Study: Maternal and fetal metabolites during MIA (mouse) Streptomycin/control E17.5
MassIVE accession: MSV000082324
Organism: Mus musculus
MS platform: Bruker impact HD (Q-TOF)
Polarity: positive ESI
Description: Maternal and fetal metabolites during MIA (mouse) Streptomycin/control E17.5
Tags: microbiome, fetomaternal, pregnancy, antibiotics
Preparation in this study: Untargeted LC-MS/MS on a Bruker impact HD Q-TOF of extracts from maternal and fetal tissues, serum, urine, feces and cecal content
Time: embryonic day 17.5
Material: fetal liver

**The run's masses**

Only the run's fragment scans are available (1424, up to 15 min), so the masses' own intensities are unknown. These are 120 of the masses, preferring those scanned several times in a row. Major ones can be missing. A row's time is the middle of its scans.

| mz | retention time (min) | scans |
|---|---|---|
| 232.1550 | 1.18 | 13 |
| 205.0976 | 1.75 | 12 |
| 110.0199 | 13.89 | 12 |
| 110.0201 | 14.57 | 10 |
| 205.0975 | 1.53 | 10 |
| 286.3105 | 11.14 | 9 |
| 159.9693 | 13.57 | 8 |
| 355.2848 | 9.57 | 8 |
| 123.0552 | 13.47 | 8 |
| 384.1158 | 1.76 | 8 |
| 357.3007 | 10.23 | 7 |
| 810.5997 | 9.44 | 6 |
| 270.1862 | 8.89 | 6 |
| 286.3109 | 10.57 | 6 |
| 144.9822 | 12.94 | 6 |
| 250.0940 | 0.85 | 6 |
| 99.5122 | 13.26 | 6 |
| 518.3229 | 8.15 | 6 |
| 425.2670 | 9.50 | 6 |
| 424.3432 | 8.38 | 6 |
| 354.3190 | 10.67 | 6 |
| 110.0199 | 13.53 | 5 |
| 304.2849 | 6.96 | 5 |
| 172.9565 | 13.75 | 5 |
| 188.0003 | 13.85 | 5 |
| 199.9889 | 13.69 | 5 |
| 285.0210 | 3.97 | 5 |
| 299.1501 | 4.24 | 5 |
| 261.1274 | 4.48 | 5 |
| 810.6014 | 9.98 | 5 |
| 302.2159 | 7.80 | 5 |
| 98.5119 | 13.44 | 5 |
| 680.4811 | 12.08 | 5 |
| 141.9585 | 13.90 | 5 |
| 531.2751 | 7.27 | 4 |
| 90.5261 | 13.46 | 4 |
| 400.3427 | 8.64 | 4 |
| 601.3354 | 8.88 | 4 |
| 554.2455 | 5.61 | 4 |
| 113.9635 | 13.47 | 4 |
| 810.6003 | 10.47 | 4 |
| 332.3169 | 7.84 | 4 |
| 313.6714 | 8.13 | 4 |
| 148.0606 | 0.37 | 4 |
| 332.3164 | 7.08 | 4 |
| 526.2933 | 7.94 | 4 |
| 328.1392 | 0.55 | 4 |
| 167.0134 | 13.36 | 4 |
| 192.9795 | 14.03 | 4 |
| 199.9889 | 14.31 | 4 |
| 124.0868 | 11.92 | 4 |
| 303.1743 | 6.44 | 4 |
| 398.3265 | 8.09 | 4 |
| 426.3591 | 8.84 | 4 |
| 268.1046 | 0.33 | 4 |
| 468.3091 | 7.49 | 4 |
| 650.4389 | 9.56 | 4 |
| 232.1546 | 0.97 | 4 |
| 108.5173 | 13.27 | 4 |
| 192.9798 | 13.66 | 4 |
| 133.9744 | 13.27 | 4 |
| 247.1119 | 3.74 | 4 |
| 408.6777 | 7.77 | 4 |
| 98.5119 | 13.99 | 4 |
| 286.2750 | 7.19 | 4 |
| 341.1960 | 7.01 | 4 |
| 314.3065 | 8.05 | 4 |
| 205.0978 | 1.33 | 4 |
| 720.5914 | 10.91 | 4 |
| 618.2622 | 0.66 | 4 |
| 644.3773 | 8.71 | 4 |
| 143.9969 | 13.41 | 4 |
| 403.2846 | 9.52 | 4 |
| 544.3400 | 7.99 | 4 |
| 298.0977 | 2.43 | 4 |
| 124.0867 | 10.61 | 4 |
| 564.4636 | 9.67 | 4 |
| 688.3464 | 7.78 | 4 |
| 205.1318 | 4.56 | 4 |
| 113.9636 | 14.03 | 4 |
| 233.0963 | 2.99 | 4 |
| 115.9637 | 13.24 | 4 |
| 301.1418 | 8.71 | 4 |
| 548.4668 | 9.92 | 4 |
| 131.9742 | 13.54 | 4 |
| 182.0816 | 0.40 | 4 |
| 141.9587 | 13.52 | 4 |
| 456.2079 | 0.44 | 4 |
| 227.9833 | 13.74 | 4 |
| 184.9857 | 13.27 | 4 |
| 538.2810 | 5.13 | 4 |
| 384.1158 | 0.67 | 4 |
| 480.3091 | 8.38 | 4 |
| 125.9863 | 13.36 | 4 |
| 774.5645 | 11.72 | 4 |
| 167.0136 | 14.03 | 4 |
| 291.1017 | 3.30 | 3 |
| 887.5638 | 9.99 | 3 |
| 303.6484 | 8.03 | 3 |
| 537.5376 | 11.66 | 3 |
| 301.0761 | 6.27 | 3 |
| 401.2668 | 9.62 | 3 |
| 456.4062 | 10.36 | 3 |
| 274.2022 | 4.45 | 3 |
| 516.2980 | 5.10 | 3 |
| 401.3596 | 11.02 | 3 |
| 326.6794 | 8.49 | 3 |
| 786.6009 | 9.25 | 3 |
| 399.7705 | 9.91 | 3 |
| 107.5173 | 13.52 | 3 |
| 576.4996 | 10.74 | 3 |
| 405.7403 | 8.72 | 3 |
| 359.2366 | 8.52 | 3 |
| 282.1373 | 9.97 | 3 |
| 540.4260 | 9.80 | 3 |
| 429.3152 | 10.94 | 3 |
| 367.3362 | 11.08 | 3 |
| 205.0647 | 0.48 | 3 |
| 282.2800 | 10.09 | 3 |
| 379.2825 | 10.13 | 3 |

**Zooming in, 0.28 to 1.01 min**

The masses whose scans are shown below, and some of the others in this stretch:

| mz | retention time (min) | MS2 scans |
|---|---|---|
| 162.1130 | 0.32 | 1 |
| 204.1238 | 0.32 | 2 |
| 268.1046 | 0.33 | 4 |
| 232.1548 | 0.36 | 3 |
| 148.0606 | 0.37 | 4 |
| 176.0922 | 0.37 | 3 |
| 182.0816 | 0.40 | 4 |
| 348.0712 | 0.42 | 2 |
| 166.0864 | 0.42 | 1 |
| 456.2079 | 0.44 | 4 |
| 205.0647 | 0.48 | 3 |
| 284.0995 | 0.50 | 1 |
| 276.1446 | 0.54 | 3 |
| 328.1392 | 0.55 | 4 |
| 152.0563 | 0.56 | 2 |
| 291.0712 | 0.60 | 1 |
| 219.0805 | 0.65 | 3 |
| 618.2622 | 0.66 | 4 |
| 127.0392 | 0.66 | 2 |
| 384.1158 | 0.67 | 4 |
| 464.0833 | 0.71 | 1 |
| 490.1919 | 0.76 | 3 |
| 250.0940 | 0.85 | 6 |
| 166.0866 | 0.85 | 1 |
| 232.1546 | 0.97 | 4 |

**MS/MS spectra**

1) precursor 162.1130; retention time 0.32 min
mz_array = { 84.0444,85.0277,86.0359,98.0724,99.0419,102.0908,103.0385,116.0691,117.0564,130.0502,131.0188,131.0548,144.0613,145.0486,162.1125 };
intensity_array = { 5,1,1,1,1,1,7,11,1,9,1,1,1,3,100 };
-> The ion is C7H16NO3+. (p = 0.99).
Peak formulas, by exact mass: 84.0444: C4H6NO+; 85.0277: C4H5O2+; 102.0908: C5H12NO+ (C2H4O2 lost); 103.0385: C4H7O3+ (C3H9N lost); 116.0691: C5H10NO2+ (C2H6O lost); 162.1125: precursor

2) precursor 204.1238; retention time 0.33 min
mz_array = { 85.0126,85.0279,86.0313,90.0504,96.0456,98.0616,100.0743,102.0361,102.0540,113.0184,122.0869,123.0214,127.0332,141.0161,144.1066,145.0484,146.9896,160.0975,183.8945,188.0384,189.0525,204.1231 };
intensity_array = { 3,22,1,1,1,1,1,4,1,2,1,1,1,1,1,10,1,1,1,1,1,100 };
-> The ion is C9H18NO4+. (p = 0.99).
Peak formulas, by exact mass: 85.0279: C4H5O2+; 96.0456: C5H6NO+; 145.0484: C6H9O4+ (C3H9N lost); 204.1231: precursor

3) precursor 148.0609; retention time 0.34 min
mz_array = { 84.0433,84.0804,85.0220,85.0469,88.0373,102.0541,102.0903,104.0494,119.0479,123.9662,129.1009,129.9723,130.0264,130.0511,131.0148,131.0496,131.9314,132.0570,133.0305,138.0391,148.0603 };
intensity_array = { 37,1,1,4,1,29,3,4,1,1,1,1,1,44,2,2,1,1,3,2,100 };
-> glutamic acid, NC(CCC(=O)O)C(=O)O; C5H9NO4, [M+H]+. No standard was run. (p = 0.91). Likely class: Carboxylic acids and derivatives.
Peak formulas, by exact mass: 84.0433: C4H6NO+ (CH2O2 + H2O lost); 102.0541: C4H8NO2+ (CH2O2 lost); 130.0511: C5H8NO3+ (H2O lost); 148.0603: precursor
Possible structures for C5H9NO4 [M+H]+ (probability): glutamic acid, NC(CCC(=O)O)C(=O)O: 0.91; something else: 0.09

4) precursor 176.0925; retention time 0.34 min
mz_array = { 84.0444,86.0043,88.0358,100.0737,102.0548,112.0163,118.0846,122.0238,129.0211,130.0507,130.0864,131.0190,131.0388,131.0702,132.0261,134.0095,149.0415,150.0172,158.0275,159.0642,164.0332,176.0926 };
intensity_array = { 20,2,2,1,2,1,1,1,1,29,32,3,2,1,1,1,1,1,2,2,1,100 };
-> [M+H]+ of C7H13NO4, probably Poly(gamma-ethyl L-glutamate), CCOC(=O)CCC(N)C(=O)O. (p = 0.74). Likely class: Carboxylic acids and derivatives.
Peak formulas, by exact mass: 84.0444: C4H6NO+ (C3H8O3 lost); 102.0548: C4H8NO2+ (piece *CCC(N)C(=O)O); 130.0507: C5H8NO3+ (C2H6O lost); 130.0864: C6H12NO2+ (CH2O2 lost); 131.0702: C6H11O3+ (CH3NO lost); 159.0642: C7H11O4+ (NH3 lost); 176.0926: precursor
Possible structures for C7H13NO4 [M+H]+ (probability): Poly(gamma-ethyl L-glutamate), CCOC(=O)CCC(N)C(=O)O: 0.74; something else: 0.26

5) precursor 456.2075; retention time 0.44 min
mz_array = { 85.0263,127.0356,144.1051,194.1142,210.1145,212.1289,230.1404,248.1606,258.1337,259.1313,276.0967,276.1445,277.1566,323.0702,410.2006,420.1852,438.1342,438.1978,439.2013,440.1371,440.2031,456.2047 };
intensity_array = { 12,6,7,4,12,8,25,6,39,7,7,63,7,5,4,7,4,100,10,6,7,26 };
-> Ion C18H34NO12+, likely [M+H]+ of C18H33NO12; structure open. (p = 0.92).
Peak formulas, by exact mass: 212.1289: C11H18NO3+; 230.1404: C11H20NO4+; 258.1337: C12H20NO5+; 259.1313: C16H19O3+; 276.1445: C12H22NO6+; 410.2006: C17H32NO10+ (CH2O2 lost); 420.1852: C18H30NO10+ (2 H2O lost); 438.1978: C18H32NO11+ (H2O lost); 456.2047: precursor

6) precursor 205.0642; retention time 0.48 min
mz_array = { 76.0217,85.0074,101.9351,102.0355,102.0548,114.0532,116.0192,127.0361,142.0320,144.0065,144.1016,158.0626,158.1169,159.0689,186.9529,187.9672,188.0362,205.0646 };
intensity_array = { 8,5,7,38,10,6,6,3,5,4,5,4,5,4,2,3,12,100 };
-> Tentative composition C7H13N2O3S+. A better scan would help confirm this.

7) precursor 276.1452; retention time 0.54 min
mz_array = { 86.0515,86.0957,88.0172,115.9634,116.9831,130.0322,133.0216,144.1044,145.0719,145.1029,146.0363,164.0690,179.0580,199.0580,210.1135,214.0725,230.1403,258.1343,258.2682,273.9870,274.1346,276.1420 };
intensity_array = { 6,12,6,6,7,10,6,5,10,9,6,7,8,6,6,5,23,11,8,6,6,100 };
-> Tentative composition C12H22NO6+. A better scan would help confirm this. (p = 0.82).
Peak formulas, by exact mass: 86.0957: C5H12N+; 116.9831: C3HO5+; 164.0690: C9H10NO2+; 210.1135: C11H16NO3+; 214.0725: C9H12NO5+; 230.1403: C11H20NO4+ (CH2O2 lost); 258.1343: C12H20NO5+ (H2O lost)

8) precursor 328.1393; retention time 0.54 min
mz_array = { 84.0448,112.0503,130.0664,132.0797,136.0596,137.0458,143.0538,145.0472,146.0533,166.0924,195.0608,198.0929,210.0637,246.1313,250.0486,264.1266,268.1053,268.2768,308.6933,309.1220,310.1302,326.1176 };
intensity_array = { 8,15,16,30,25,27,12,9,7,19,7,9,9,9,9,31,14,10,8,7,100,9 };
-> The ion is C15H22NO7+. A better scan would help confirm this. (p = 0.94).
Peak formulas, by exact mass: 84.0448: C4H6NO+; 130.0664: C9H8N+; 132.0797: C9H10N+; 136.0596: C4H10NO4+; 198.0929: C13H12NO+; 246.1313: C11H20NO5+ (C4H2O2 lost); 310.1302: C15H20NO6+ (H2O lost)

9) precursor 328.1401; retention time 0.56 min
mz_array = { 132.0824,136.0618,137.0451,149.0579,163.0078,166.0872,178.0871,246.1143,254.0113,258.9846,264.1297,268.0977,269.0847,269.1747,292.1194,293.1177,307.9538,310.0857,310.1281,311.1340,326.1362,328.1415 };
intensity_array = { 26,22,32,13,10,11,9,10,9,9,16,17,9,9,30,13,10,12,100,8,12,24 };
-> Tentative composition C15H22NO7+. (p = 0.56).
Peak formulas, by exact mass: 137.0451: C4H9O5+; 166.0872: C9H12NO2+; 178.0871: C10H12NO2+; 246.1143: C14H16NO3+; 292.1194: C15H18NO5+ (2 H2O lost); 310.1281: C15H20NO6+ (H2O lost)

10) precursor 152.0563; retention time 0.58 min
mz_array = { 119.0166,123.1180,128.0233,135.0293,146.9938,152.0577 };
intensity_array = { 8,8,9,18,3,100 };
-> Tentative composition C5H6N5O+.

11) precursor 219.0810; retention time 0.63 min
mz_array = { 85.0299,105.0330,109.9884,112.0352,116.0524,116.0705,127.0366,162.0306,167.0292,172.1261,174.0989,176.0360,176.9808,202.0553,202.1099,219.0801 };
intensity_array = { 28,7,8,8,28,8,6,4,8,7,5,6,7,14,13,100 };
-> Precursor loses NH3 to 202.0553. By mass alone: 116.0705 C5H10NO2+.

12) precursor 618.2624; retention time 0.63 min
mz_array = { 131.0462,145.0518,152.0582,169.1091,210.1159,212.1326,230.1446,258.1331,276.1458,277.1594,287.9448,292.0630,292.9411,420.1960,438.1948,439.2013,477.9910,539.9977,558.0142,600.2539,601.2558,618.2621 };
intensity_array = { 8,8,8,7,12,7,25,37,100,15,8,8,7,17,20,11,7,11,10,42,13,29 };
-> Tentative composition C24H44NO17+. (p = 0.53).
Peak formulas, by exact mass: 258.1331: C12H20NO5+; 276.1458: C12H22NO6+; 277.1594: C20H21O+; 438.1948: C18H32NO11+; 600.2539: C24H42NO16+ (H2O lost); 618.2621: precursor

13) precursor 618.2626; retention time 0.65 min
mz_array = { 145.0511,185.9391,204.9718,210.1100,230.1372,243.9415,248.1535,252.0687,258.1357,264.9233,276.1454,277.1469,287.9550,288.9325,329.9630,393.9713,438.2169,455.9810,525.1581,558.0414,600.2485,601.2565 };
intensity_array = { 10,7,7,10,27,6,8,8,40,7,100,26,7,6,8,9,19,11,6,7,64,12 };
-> Ion C24H44NO17+, likely [M+H]+ of C24H43NO17; structure open. A better scan would help confirm this. (p = 0.81).
Peak formulas, by exact mass: 230.1372: C11H20NO4+; 258.1357: C12H20NO5+; 276.1454: C12H22NO6+; 600.2485: C24H42NO16+ (H2O lost)

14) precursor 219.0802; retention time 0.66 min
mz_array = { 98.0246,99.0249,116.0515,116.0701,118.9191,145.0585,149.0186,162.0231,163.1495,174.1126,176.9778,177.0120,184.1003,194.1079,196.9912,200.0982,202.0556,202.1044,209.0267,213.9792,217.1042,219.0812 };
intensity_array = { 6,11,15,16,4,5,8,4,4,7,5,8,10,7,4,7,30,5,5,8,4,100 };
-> Tentative composition C8H15N2O3S+. This spectrum alone may not be enough to confirm it.

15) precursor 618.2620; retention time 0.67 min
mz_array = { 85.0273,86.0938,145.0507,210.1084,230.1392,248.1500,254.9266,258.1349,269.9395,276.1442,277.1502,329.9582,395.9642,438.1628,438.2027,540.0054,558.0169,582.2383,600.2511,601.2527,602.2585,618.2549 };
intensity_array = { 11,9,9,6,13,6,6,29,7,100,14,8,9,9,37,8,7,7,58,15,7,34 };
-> Ion C24H44NO17+, likely [M+H]+ of C24H43NO17; structure open. (p = 0.82).
Peak formulas, by exact mass: 85.0273: C4H5O2+; 145.0507: C6H9O4+; 230.1392: C11H20NO4+; 248.1500: C11H22NO5+; 258.1349: C12H20NO5+; 276.1442: C12H22NO6+; 438.1628: C17H28NO12+; 582.2383: C24H40NO15+ (2 H2O lost); 600.2511: C24H42NO16+ (H2O lost); 618.2549: precursor

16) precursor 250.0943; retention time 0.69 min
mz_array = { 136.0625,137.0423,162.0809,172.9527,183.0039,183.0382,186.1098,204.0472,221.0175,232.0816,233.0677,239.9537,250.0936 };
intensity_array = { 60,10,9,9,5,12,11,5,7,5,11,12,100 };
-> Tentative composition C10H12N5O3+. Another ion of the same compound would help confirm this. (p = 0.50).
Peak formulas, by exact mass: 136.0625: C5H6N5+; 232.0816: C10H10N5O2+ (H2O lost); 233.0677: C10H9N4O3+ (NH3 lost); 250.0936: precursor

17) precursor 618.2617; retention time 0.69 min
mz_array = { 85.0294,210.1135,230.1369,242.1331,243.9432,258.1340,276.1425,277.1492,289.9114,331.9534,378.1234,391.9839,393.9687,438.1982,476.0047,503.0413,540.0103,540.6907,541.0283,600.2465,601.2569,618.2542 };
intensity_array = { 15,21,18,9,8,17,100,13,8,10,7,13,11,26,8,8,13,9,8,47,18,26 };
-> Ion C24H44NO17+, likely [M+H]+ of C24H43NO17; structure open. A better scan would help confirm this. (p = 0.81).
Peak formulas, by exact mass: 85.0294: C4H5O2+; 210.1135: C11H16NO3+; 230.1369: C11H20NO4+; 258.1340: C12H20NO5+; 276.1425: C12H22NO6+; 378.1234: C11H24NO13+; 438.1982: C18H32NO11+; 600.2465: C24H42NO16+ (H2O lost); 618.2542: precursor

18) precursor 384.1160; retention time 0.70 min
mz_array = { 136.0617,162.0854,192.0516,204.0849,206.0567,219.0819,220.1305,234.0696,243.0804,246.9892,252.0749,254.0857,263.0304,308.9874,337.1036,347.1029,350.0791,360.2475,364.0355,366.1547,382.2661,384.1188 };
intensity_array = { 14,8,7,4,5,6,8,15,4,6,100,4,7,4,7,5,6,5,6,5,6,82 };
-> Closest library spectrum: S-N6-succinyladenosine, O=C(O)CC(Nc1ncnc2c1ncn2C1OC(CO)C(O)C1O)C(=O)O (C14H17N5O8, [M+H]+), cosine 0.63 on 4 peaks; too weak to name it. Precursor loses C5H8O4 to 252.0749.

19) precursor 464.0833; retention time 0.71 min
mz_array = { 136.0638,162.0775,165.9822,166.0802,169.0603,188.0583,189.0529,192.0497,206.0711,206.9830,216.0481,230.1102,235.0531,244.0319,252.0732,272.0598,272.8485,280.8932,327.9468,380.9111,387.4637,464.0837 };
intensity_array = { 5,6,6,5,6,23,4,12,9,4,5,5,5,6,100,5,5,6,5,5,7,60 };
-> N(6)-(1,2-dicarboxyethyl)-AMP, O=C(O)CC(Nc1ncnc2c1ncn2C1OC(COP(=O)(O)O)C(O)C1O)C(=O)O; C14H18N5O11P, [M+H]+. No standard was run. (p = 0.94).
Peak formulas, by exact mass: 169.0603: C7H9N2O3+; 464.0837: precursor
Possible structures for C14H18N5O11P [M+H]+ (probability): N(6)-(1,2-dicarboxyethyl)-AMP, O=C(O)CC(Nc1ncnc2c1ncn2C1OC(COP(=O)(O)O)C(O)C1O)C(=O)O: 0.94; something else: 0.06

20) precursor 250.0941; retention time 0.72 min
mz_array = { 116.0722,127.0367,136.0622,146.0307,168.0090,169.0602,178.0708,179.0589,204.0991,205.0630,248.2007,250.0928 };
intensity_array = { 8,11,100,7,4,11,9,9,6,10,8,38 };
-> Not annotated.

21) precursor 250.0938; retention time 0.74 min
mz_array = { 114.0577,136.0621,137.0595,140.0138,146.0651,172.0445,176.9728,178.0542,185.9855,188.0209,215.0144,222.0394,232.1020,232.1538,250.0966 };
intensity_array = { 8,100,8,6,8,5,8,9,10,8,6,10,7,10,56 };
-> Unknown.

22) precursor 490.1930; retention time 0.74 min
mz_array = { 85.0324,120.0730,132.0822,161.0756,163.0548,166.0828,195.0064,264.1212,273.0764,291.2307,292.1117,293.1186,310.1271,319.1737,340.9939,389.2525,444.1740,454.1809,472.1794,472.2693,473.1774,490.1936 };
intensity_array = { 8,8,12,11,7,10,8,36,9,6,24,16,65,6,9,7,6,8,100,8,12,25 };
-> Tentative composition C21H32NO12+. (p = 0.55).
Peak formulas, by exact mass: 163.0548: C13H7+; 264.1212: C14H18NO4+; 293.1186: C19H17O3+; 310.1271: C15H20NO6+; 319.1737: C15H27O7+; 472.1794: C21H30NO11+ (H2O lost); 490.1936: precursor

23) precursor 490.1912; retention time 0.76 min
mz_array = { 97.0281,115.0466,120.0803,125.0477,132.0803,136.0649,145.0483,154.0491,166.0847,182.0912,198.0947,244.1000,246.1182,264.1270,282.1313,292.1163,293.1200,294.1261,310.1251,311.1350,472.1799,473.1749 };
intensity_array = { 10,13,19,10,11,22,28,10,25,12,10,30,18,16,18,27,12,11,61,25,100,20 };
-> Tentative composition C21H32NO12+. (p = 0.63).
Peak formulas, by exact mass: 97.0281: C5H5O2+; 120.0803: C8H10N+; 132.0803: C9H10N+; 145.0483: C6H9O4+; 154.0491: C7H8NO3+; 166.0847: C9H12NO2+; 292.1163: C15H18NO5+; 311.1350: C12H23O9+; 472.1799: C21H30NO11+ (H2O lost)

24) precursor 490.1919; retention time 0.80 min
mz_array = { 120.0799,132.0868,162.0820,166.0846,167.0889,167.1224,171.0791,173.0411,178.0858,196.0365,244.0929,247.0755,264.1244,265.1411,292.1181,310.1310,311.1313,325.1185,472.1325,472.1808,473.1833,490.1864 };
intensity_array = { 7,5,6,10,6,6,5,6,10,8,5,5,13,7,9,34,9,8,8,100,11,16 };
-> Ion C21H32NO12+, likely [M+H]+ of C21H31NO12; structure open. A better scan would help confirm this. (p = 0.93).
Peak formulas, by exact mass: 120.0799: C8H10N+; 166.0846: C9H12NO2+; 171.0791: C12H11O+; 178.0858: C10H12NO2+; 247.0755: C17H11O2+; 264.1244: C14H18NO4+; 265.1411: C15H21O4+; 292.1181: C15H18NO5+; 310.1310: C15H20NO6+; 311.1313: C12H23O9+; 472.1808: C21H30NO11+ (H2O lost); 490.1864: precursor

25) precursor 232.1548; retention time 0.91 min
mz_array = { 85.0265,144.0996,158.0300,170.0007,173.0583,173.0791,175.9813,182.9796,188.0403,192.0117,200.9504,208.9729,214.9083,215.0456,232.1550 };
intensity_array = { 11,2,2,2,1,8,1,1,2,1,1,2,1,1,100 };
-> The ion is C11H22NO4+.

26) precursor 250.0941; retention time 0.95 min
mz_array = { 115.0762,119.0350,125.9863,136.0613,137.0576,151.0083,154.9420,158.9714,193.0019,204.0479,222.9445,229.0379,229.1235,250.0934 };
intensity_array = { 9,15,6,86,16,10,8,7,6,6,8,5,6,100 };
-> Tentative composition C10H12N5O3+. (p = 0.51).
Peak formulas, by exact mass: 119.0350: C5H3N4+; 136.0613: C5H6N5+; 250.0934: precursor

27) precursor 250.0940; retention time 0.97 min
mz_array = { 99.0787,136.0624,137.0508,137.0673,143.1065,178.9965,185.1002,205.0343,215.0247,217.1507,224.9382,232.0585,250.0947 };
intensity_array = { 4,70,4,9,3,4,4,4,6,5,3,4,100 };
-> Unknown.

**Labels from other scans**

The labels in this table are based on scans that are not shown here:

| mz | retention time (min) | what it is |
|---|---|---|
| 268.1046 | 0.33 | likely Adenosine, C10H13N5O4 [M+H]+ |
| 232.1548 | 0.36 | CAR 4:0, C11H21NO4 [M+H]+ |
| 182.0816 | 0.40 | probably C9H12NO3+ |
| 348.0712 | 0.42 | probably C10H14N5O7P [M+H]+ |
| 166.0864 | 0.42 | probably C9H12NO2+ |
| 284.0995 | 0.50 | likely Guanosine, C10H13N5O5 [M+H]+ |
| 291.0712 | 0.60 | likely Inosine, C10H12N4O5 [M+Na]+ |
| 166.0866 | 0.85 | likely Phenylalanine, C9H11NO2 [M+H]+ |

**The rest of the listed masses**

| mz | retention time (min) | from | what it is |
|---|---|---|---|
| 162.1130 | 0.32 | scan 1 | C7H16NO3+ |
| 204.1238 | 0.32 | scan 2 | C9H18NO4+ |
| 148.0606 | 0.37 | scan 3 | glutamic acid, C5H9NO4 [M+H]+ |
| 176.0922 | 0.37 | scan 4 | likely Poly(gamma-ethyl L-glutamate), C7H13NO4 [M+H]+ |
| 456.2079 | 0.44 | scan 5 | probably C18H33NO12 [M+H]+ |
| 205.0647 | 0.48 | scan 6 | tentatively C7H13N2O3S+ |
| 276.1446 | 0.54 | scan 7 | tentatively C12H22NO6+ |
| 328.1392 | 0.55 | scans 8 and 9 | probably C15H22NO7+ |
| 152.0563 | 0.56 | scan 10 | tentatively C5H6N5O+ |
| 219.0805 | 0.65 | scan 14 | tentatively C8H15N2O3S+ |
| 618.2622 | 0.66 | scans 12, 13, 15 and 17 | probably C24H43NO17 [M+H]+ |
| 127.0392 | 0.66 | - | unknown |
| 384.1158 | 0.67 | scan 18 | unknown |
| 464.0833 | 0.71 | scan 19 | N(6)-(1,2-dicarboxyethyl)-AMP, C14H18N5O11P [M+H]+ |
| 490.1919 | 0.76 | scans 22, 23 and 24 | probably C21H31NO12 [M+H]+ |
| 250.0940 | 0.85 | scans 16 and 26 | tentatively C10H12N5O3+ |
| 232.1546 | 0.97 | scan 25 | probably C11H22NO4+ |